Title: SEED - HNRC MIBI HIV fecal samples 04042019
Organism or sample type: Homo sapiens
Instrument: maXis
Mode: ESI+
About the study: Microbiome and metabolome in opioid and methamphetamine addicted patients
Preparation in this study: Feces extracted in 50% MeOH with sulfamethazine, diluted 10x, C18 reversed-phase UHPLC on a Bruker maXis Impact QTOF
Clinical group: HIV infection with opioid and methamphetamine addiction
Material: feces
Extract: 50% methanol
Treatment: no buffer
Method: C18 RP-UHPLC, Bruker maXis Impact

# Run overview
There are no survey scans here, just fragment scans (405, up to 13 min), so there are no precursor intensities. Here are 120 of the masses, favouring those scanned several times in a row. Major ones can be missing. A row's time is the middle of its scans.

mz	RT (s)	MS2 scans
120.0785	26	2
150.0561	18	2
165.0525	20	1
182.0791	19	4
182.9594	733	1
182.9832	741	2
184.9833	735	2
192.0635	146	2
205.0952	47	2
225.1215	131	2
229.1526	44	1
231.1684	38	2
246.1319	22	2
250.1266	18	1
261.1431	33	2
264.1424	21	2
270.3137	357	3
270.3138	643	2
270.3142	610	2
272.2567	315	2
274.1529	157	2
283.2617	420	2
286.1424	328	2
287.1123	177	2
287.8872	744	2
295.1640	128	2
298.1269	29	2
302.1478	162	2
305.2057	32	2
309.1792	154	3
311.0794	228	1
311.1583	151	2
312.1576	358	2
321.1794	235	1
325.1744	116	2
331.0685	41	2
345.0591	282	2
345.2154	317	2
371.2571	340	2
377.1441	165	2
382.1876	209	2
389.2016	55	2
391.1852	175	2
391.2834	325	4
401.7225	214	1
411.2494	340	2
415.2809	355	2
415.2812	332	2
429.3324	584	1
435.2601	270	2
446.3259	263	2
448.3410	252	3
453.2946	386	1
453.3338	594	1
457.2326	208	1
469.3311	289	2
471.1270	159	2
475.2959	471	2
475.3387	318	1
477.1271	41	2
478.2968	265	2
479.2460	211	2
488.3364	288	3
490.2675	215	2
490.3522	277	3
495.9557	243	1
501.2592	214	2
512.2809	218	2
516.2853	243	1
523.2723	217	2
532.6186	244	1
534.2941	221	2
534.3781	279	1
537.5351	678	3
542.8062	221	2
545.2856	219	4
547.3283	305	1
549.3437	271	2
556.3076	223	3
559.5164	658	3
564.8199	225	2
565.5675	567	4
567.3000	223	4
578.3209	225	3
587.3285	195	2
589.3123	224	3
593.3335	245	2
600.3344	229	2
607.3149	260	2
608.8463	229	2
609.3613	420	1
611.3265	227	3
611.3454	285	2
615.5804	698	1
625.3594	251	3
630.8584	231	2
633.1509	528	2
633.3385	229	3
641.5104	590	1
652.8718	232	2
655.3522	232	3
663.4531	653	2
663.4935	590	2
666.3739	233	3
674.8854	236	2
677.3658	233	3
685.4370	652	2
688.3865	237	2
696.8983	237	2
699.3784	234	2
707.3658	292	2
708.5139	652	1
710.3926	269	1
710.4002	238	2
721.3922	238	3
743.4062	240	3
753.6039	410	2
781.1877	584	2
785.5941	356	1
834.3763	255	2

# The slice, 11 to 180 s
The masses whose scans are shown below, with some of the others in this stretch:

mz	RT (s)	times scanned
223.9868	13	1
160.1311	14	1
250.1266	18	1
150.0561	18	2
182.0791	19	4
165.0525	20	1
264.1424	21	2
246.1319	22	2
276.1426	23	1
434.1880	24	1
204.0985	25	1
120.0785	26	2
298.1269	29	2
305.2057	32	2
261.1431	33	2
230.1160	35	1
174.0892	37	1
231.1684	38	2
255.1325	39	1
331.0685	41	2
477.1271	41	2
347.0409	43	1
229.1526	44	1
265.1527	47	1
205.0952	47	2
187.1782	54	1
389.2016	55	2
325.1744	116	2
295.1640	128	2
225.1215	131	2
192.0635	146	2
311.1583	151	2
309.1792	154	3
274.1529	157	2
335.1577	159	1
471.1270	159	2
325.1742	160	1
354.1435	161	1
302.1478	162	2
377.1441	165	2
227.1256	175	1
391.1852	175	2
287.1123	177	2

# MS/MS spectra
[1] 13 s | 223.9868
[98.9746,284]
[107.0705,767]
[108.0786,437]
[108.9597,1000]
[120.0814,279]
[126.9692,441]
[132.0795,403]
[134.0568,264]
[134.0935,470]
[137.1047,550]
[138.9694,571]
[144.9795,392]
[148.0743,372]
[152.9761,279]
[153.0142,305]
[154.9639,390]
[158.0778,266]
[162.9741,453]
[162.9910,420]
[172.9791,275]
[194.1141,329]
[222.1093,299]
Unassigned.

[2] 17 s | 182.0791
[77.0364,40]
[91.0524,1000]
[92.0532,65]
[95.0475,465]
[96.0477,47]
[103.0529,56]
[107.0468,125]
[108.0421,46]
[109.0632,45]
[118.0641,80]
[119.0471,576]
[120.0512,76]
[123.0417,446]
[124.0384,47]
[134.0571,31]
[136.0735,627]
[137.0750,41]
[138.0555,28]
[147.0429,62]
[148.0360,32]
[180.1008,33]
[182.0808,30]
[M+H]+ of C9H11NO3, probably Tyrosine, NC(Cc1ccc(O)cc1)C(=O)O. (p = 0.88). Likely class: Carboxylic acids and derivatives.
Peak formulas, by exact mass: 91.0524 = C7H7+ benzyl/tropylium; 95.0475 = C6H7O+ (C3H5NO2 lost); 103.0529 = C8H7+ (CH5NO3 lost); 109.0632 = C7H9O+ (C2H3NO2 lost); 118.0641 = C8H8N+ (CH2O2 + H2O lost); 119.0471 = C8H7O+ (CH5NO2 lost); 123.0417 = C7H7O2+ (C2H5NO lost); 124.0384 = C6H6NO2+ (C3H6O lost); 136.0735 = C8H10NO+ tyrosine immonium; 147.0429 = C9H7O2+ (H2O + NH3 lost); 182.0808 = C9H12NO3+ (precursor)
Possible structures for C9H11NO3 [M+H]+ (probability): Tyrosine, NC(Cc1ccc(O)cc1)C(=O)O (0.88); not listed (0.12)

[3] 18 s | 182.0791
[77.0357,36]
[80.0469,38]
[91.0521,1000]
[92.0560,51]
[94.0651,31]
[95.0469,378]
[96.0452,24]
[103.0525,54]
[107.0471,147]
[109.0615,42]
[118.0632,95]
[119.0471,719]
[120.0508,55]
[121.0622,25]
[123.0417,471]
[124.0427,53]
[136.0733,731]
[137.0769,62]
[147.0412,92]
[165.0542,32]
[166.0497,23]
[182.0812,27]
Tentative composition C9H12NO3+. A better scan would help confirm this. (p = 0.82).
Peak formulas, by exact mass: 103.0525 = C8H7+ (CH5NO3 lost); 107.0471 = C7H7O+ (C2H5NO2 lost); 118.0632 = C8H8N+ (CH2O2 + H2O lost); 119.0471 = C8H7O+ (CH5NO2 lost); 123.0417 = C7H7O2+ (C2H5NO lost); 136.0733 = C8H10NO+ (CH2O2 lost); 182.0812 = C9H12NO3+ (precursor)

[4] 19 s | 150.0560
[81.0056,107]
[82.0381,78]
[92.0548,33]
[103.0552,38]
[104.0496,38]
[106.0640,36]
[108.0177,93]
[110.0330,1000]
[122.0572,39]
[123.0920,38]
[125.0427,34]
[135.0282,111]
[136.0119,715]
Not annotated.

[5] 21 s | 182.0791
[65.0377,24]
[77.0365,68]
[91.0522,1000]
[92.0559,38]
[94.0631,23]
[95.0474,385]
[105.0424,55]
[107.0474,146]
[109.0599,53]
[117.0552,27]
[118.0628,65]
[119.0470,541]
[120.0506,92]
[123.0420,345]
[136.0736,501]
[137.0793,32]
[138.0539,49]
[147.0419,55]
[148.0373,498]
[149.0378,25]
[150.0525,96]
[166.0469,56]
[M+H]+ of C9H11NO3, probably Tyrosine, NC(Cc1ccc(O)cc1)C(=O)O. (p = 0.87).
Peak formulas, by exact mass: 91.0522 = C7H7+ benzyl/tropylium; 95.0474 = C6H7O+ (C3H5NO2 lost); 107.0474 = C7H7O+ hydroxybenzyl; 118.0628 = C8H8N+ (CH2O2 + H2O lost); 119.0470 = C8H7O+ (CH5NO2 lost); 123.0420 = C7H7O2+ (C2H5NO lost); 136.0736 = C8H10NO+ tyrosine immonium; 138.0539 = C7H8NO2+ (C2H4O lost); 147.0419 = C9H7O2+ (H2O + NH3 lost); 148.0373 = C8H6NO2+; 150.0525 = C8H8NO2+ (CH4O lost); 166.0469 = C8H8NO3+ (CH4 lost)
Possible structures for C9H11NO3 [M+H]+ (probability): Tyrosine, NC(Cc1ccc(O)cc1)C(=O)O (0.87); not listed (0.13)

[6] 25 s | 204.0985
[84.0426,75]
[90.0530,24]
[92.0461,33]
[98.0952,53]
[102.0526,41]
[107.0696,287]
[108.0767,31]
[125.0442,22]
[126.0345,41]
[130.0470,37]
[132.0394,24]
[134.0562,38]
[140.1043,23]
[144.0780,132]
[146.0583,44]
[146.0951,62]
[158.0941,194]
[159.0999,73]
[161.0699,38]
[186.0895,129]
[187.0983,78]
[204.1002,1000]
Low-mass fragments fit 158.0941 C11H12N+, 107.0696 C4H11O3+, 98.0952 C6H12N+, 90.0530 C3H8NO2+.

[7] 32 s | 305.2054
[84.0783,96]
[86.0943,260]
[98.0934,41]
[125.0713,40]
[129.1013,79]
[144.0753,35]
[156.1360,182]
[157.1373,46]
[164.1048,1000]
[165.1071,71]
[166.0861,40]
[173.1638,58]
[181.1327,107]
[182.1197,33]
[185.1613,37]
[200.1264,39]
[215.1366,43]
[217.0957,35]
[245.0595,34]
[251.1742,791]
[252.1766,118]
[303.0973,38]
Tentative formulas, best first: C14H29N2O5+ 0.42. Low-mass fragments fit 173.1638 C9H21N2O+, 129.1013 C6H13N2O+.

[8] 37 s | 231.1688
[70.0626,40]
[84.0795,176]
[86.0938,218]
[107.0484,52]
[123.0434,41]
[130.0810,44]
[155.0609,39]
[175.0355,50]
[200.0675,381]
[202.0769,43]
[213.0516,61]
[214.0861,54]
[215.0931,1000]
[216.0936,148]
Ion formula C11H23N2O3+; adduct and structure open. A better scan would help confirm this. Much of the strong signal is not assigned to this ion.

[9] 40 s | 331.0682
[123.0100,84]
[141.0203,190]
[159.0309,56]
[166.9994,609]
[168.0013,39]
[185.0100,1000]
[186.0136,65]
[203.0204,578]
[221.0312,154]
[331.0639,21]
Reads as metal adduct ion. (p = 0.62)

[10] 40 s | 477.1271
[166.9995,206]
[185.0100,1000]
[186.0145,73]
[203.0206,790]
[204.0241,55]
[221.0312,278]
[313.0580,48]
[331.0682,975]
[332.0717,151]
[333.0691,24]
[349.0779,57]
Reads as metal adduct ion. (p = 0.73)

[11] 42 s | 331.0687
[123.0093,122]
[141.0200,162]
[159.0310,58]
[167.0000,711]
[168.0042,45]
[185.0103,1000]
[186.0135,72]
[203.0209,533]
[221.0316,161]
Reads as metal adduct ion. (p = 0.62)

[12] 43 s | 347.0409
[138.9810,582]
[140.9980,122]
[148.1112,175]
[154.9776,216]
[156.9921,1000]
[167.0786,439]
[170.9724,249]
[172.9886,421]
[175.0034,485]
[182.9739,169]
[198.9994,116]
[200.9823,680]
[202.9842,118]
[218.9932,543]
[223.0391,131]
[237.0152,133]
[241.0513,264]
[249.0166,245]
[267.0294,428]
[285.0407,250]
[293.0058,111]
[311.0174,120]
Likely iron adduct ion: FeC12H19O8+. (p = 0.81)

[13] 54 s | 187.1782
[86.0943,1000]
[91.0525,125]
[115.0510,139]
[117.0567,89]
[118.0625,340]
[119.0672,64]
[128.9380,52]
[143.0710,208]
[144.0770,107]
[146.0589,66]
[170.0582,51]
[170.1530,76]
Low-mass fragments fit 170.1530 C10H20NO+.

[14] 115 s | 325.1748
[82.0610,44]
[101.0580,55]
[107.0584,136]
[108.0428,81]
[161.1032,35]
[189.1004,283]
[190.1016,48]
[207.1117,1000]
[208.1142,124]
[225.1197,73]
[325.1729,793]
Tentative composition C16H25N2O5+. A better scan would help confirm this. (p = 0.70).
Peak formulas, by exact mass: 101.0580 = C5H9O2+; 107.0584 = C6H7N2+; 108.0428 = C6H6NO+; 189.1004 = C11H13N2O+ (C5H12O4 lost); 207.1117 = C11H15N2O2+ (C5H10O3 lost); 225.1197 = C11H17N2O3+ (C5H8O2 lost); 325.1729 = C16H25N2O5+ (precursor)

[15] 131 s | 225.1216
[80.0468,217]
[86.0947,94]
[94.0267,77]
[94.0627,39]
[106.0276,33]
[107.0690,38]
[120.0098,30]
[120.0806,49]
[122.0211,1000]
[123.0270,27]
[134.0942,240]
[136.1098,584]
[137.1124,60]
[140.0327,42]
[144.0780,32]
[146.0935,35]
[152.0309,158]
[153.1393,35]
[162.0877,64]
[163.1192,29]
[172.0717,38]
Low-mass fragments fit 136.1098 C9H14N+, 86.0947 C5H12N+.

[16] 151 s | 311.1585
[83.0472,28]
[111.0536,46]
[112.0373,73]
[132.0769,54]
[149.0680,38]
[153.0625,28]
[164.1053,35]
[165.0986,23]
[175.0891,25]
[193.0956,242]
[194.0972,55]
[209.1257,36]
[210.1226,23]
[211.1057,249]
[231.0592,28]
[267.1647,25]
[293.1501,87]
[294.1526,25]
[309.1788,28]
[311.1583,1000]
Tentative composition C15H23N2O5+. (p = 0.59).
Peak formulas, by exact mass: 83.0472 = C5H7O+; 111.0536 = C5H7N2O+; 112.0373 = C5H6NO2+ (C10H17NO3 lost); 164.1053 = C10H14NO+ (C5H9NO4 lost); 193.0956 = C10H13N2O2+ (C5H10O3 lost); 209.1257 = C11H17N2O2+ (C4H6O3 lost); 211.1057 = C10H15N2O3+ (C5H8O2 lost); 311.1583 = C15H23N2O5+ (precursor)

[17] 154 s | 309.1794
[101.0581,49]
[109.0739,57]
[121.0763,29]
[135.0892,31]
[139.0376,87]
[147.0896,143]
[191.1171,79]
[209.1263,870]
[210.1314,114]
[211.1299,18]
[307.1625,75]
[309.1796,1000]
Tentative composition C16H25N2O4+. (p = 0.64).
Peak formulas, by exact mass: 101.0581 = C5H9O2+; 109.0739 = C6H9N2+; 139.0376 = C7H7O3+ (C9H18N2O lost); 147.0896 = C9H11N2+ (C7H14O4 lost); 191.1171 = C11H15N2O+ (C5H10O3 lost); 209.1263 = C11H17N2O2+ (C5H8O2 lost); 309.1796 = C16H25N2O4+ (precursor)

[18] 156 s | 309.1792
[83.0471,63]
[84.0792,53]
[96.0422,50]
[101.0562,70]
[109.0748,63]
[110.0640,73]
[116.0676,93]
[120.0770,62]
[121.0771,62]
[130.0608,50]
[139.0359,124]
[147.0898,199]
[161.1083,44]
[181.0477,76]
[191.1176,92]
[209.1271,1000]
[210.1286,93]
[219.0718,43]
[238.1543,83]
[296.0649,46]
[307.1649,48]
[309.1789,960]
Tentative composition C16H25N2O4+. (p = 0.64).
Peak formulas, by exact mass: 84.0792 = C5H10N+; 96.0422 = C5H6NO+; 109.0748 = C6H9N2+; 147.0898 = C9H11N2+ (C7H14O4 lost); 181.0477 = C9H9O4+ (C7H16N2 lost); 209.1271 = C11H17N2O2+ (C5H8O2 lost); 309.1789 = C16H25N2O4+ (precursor)

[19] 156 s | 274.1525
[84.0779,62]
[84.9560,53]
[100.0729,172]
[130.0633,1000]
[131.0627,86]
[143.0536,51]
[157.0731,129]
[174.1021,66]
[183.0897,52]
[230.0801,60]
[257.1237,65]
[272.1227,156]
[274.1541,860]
Tentative formulas, best first: C15H20N3O2+ 0.30. Low-mass fragments fit 130.0633 C9H8N+. Commonly read as 130.0633 (indole methylene), though other structures fit.

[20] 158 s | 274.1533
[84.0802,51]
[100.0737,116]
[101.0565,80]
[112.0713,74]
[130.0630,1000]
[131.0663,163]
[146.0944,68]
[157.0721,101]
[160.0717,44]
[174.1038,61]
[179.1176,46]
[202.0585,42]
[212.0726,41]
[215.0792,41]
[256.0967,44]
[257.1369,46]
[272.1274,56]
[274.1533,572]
Tentative formulas, best first: C15H20N3O2+ 0.27. Low-mass fragments fit 146.0944 C10H12N+, 130.0630 C9H8N+, 84.0802 C5H10N+. Commonly read as 130.0630 (indole methylene), though other structures fit.

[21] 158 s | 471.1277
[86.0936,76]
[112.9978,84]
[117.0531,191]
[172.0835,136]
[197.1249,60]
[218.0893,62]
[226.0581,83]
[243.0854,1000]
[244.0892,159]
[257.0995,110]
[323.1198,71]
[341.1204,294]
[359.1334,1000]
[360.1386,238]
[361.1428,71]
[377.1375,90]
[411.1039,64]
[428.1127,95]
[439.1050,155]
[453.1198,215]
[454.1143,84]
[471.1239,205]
Likely formula C18H23N4O9P ([M+H]+, ion C18H24N4O9P+). (p = 0.87).
Peak formulas, by exact mass: 117.0531 = C5H9O3+; 172.0835 = C3H15N3O3P+; 218.0893 = C11H12N3O2+; 226.0581 = C12H8N3O2+; 411.1039 = C16H20N4O7P+ (C2H4O2 lost); 471.1239 = C18H24N4O9P+ (precursor)
Possible structures for C18H23N4O9P [M+H]+ (probability): COP(=O)(O)OCC(O)C(O)C(O)Cn1c2nc(=O)[nH]c(=O)c-2nc2cc(C)c(C)cc21 (0.49); not listed (0.51)

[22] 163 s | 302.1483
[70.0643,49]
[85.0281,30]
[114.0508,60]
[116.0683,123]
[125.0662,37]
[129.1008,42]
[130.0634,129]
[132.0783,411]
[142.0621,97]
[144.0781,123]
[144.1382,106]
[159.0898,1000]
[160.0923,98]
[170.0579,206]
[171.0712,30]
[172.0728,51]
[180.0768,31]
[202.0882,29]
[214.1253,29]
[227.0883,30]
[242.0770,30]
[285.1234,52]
[M+H]+ of C16H19N3O3; probably trp-pro, NC(Cc1c[nH]c2ccccc12)C(=O)N1CCCC1C(=O)O or a near isomer. (p = 0.84).
Peak formulas, by exact mass: 70.0643 = C4H8N+; 116.0683 = C5H10NO2+ (C11H10N2O lost); 129.1008 = C6H13N2O+ (C10H7NO2 lost); 130.0634 = C9H8N+ (C7H12N2O3 lost); 132.0783 = C9H10N+ (C7H10N2O3 lost); 144.0781 = C10H10N+ (C6H10N2O3 lost); 159.0898 = C10H11N2+ (C6H9NO3 lost); 170.0579 = C11H8NO+ (C5H12N2O2 lost); 172.0728 = C11H10NO+ (C5H10N2O2 lost)

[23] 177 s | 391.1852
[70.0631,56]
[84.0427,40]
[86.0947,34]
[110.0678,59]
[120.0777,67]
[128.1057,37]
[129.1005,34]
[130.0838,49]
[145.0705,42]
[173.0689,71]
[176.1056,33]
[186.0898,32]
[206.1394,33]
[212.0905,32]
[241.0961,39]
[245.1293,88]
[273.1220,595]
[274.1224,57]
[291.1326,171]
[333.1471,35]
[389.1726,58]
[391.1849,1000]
Tentative formulas, best first: C20H27N2O6+ 0.23. Low-mass fragments fit 86.0947 C5H12N+.

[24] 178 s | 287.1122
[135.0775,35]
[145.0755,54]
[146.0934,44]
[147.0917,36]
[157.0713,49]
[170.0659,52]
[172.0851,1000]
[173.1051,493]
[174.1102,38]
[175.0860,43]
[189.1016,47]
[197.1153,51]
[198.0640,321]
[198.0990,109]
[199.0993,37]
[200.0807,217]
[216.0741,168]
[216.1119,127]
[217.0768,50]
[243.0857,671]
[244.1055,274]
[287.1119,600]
[M+H]+ of C14H14N4O3, probably 10-(2-hydroxyethyl)-7,8-dimethylbenzo[g]pteridine-2,4-dione, Cc1cc2nc3c(=O)[nH]c(=O)nc-3n(CCO)c2cc1C. (p = 0.76).
Peak formulas, by exact mass: 172.0851 = C10H10N3+ (C4H5NO3 lost); 173.1051 = C11H13N2+ (C3H2N2O3 lost); 198.0640 = C11H8N3O+ (C3H7NO2 lost); 216.0741 = C11H10N3O2+ (C3H5NO lost); 216.1119 = C12H14N3O+ (C2HNO2 lost); 243.0857 = C12H11N4O2+ (C2H4O lost); 244.1055 = C13H14N3O2+ (HNCO lost); 287.1119 = C14H15N4O3+ (precursor)
Possible structures for C14H14N4O3 [M+H]+ (probability): 10-(2-hydroxyethyl)-7,8-dimethylbenzo[g]pteridine-2,4-dione, Cc1cc2nc3c(=O)[nH]c(=O)nc-3n(CCO)c2cc1C (0.76); not listed (0.24)

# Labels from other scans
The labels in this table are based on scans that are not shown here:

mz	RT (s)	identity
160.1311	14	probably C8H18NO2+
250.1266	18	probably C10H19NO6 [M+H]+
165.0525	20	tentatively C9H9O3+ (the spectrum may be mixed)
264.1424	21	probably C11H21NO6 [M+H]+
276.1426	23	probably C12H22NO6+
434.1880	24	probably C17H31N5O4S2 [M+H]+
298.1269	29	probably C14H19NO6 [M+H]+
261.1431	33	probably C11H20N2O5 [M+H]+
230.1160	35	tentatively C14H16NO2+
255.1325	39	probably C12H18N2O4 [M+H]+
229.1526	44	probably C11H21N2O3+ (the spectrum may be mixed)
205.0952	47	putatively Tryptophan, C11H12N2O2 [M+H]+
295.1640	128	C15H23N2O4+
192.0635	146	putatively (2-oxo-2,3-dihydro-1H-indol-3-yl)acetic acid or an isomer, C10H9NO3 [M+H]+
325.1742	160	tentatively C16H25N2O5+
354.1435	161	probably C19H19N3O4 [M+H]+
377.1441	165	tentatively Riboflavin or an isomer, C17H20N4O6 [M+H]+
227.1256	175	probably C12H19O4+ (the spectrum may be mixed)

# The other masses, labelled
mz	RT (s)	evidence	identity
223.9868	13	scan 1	unknown
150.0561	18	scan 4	unknown
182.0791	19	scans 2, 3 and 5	likely Tyrosine, C9H11NO3 [M+H]+
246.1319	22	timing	probably [M+H-H2O]+ of the molecule that gives 264.1424 (C11H21NO6)
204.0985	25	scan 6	unknown
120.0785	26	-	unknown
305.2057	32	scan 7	unknown
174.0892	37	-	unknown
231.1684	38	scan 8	probably C11H23N2O3+ (the spectrum may be mixed)
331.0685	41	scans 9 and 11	probably a metal adduct ion
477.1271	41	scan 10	probably a metal adduct ion
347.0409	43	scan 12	probably an iron adduct ion
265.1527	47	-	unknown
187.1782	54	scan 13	unknown
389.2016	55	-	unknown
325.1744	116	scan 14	tentatively C16H25N2O5+
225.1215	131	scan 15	unknown
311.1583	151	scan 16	tentatively C15H23N2O5+
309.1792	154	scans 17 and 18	tentatively C16H25N2O4+
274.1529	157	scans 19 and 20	unknown
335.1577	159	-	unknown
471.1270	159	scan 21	probably C18H23N4O9P [M+H]+
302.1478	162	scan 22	likely trp-pro or an isomer, C16H19N3O3 [M+H]+
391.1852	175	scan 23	unknown
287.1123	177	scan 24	likely 10-(2-hydroxyethyl)-7,8-dimethylbenzo[g]pteridine-2,4-dione, C14H14N4O3 [M+H]+

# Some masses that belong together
- At 21 s, 2 masses probably come from one molecule, C11H21NO6: 264.1424 [M+H]+ and 246.1319 [M+H-H2O]+.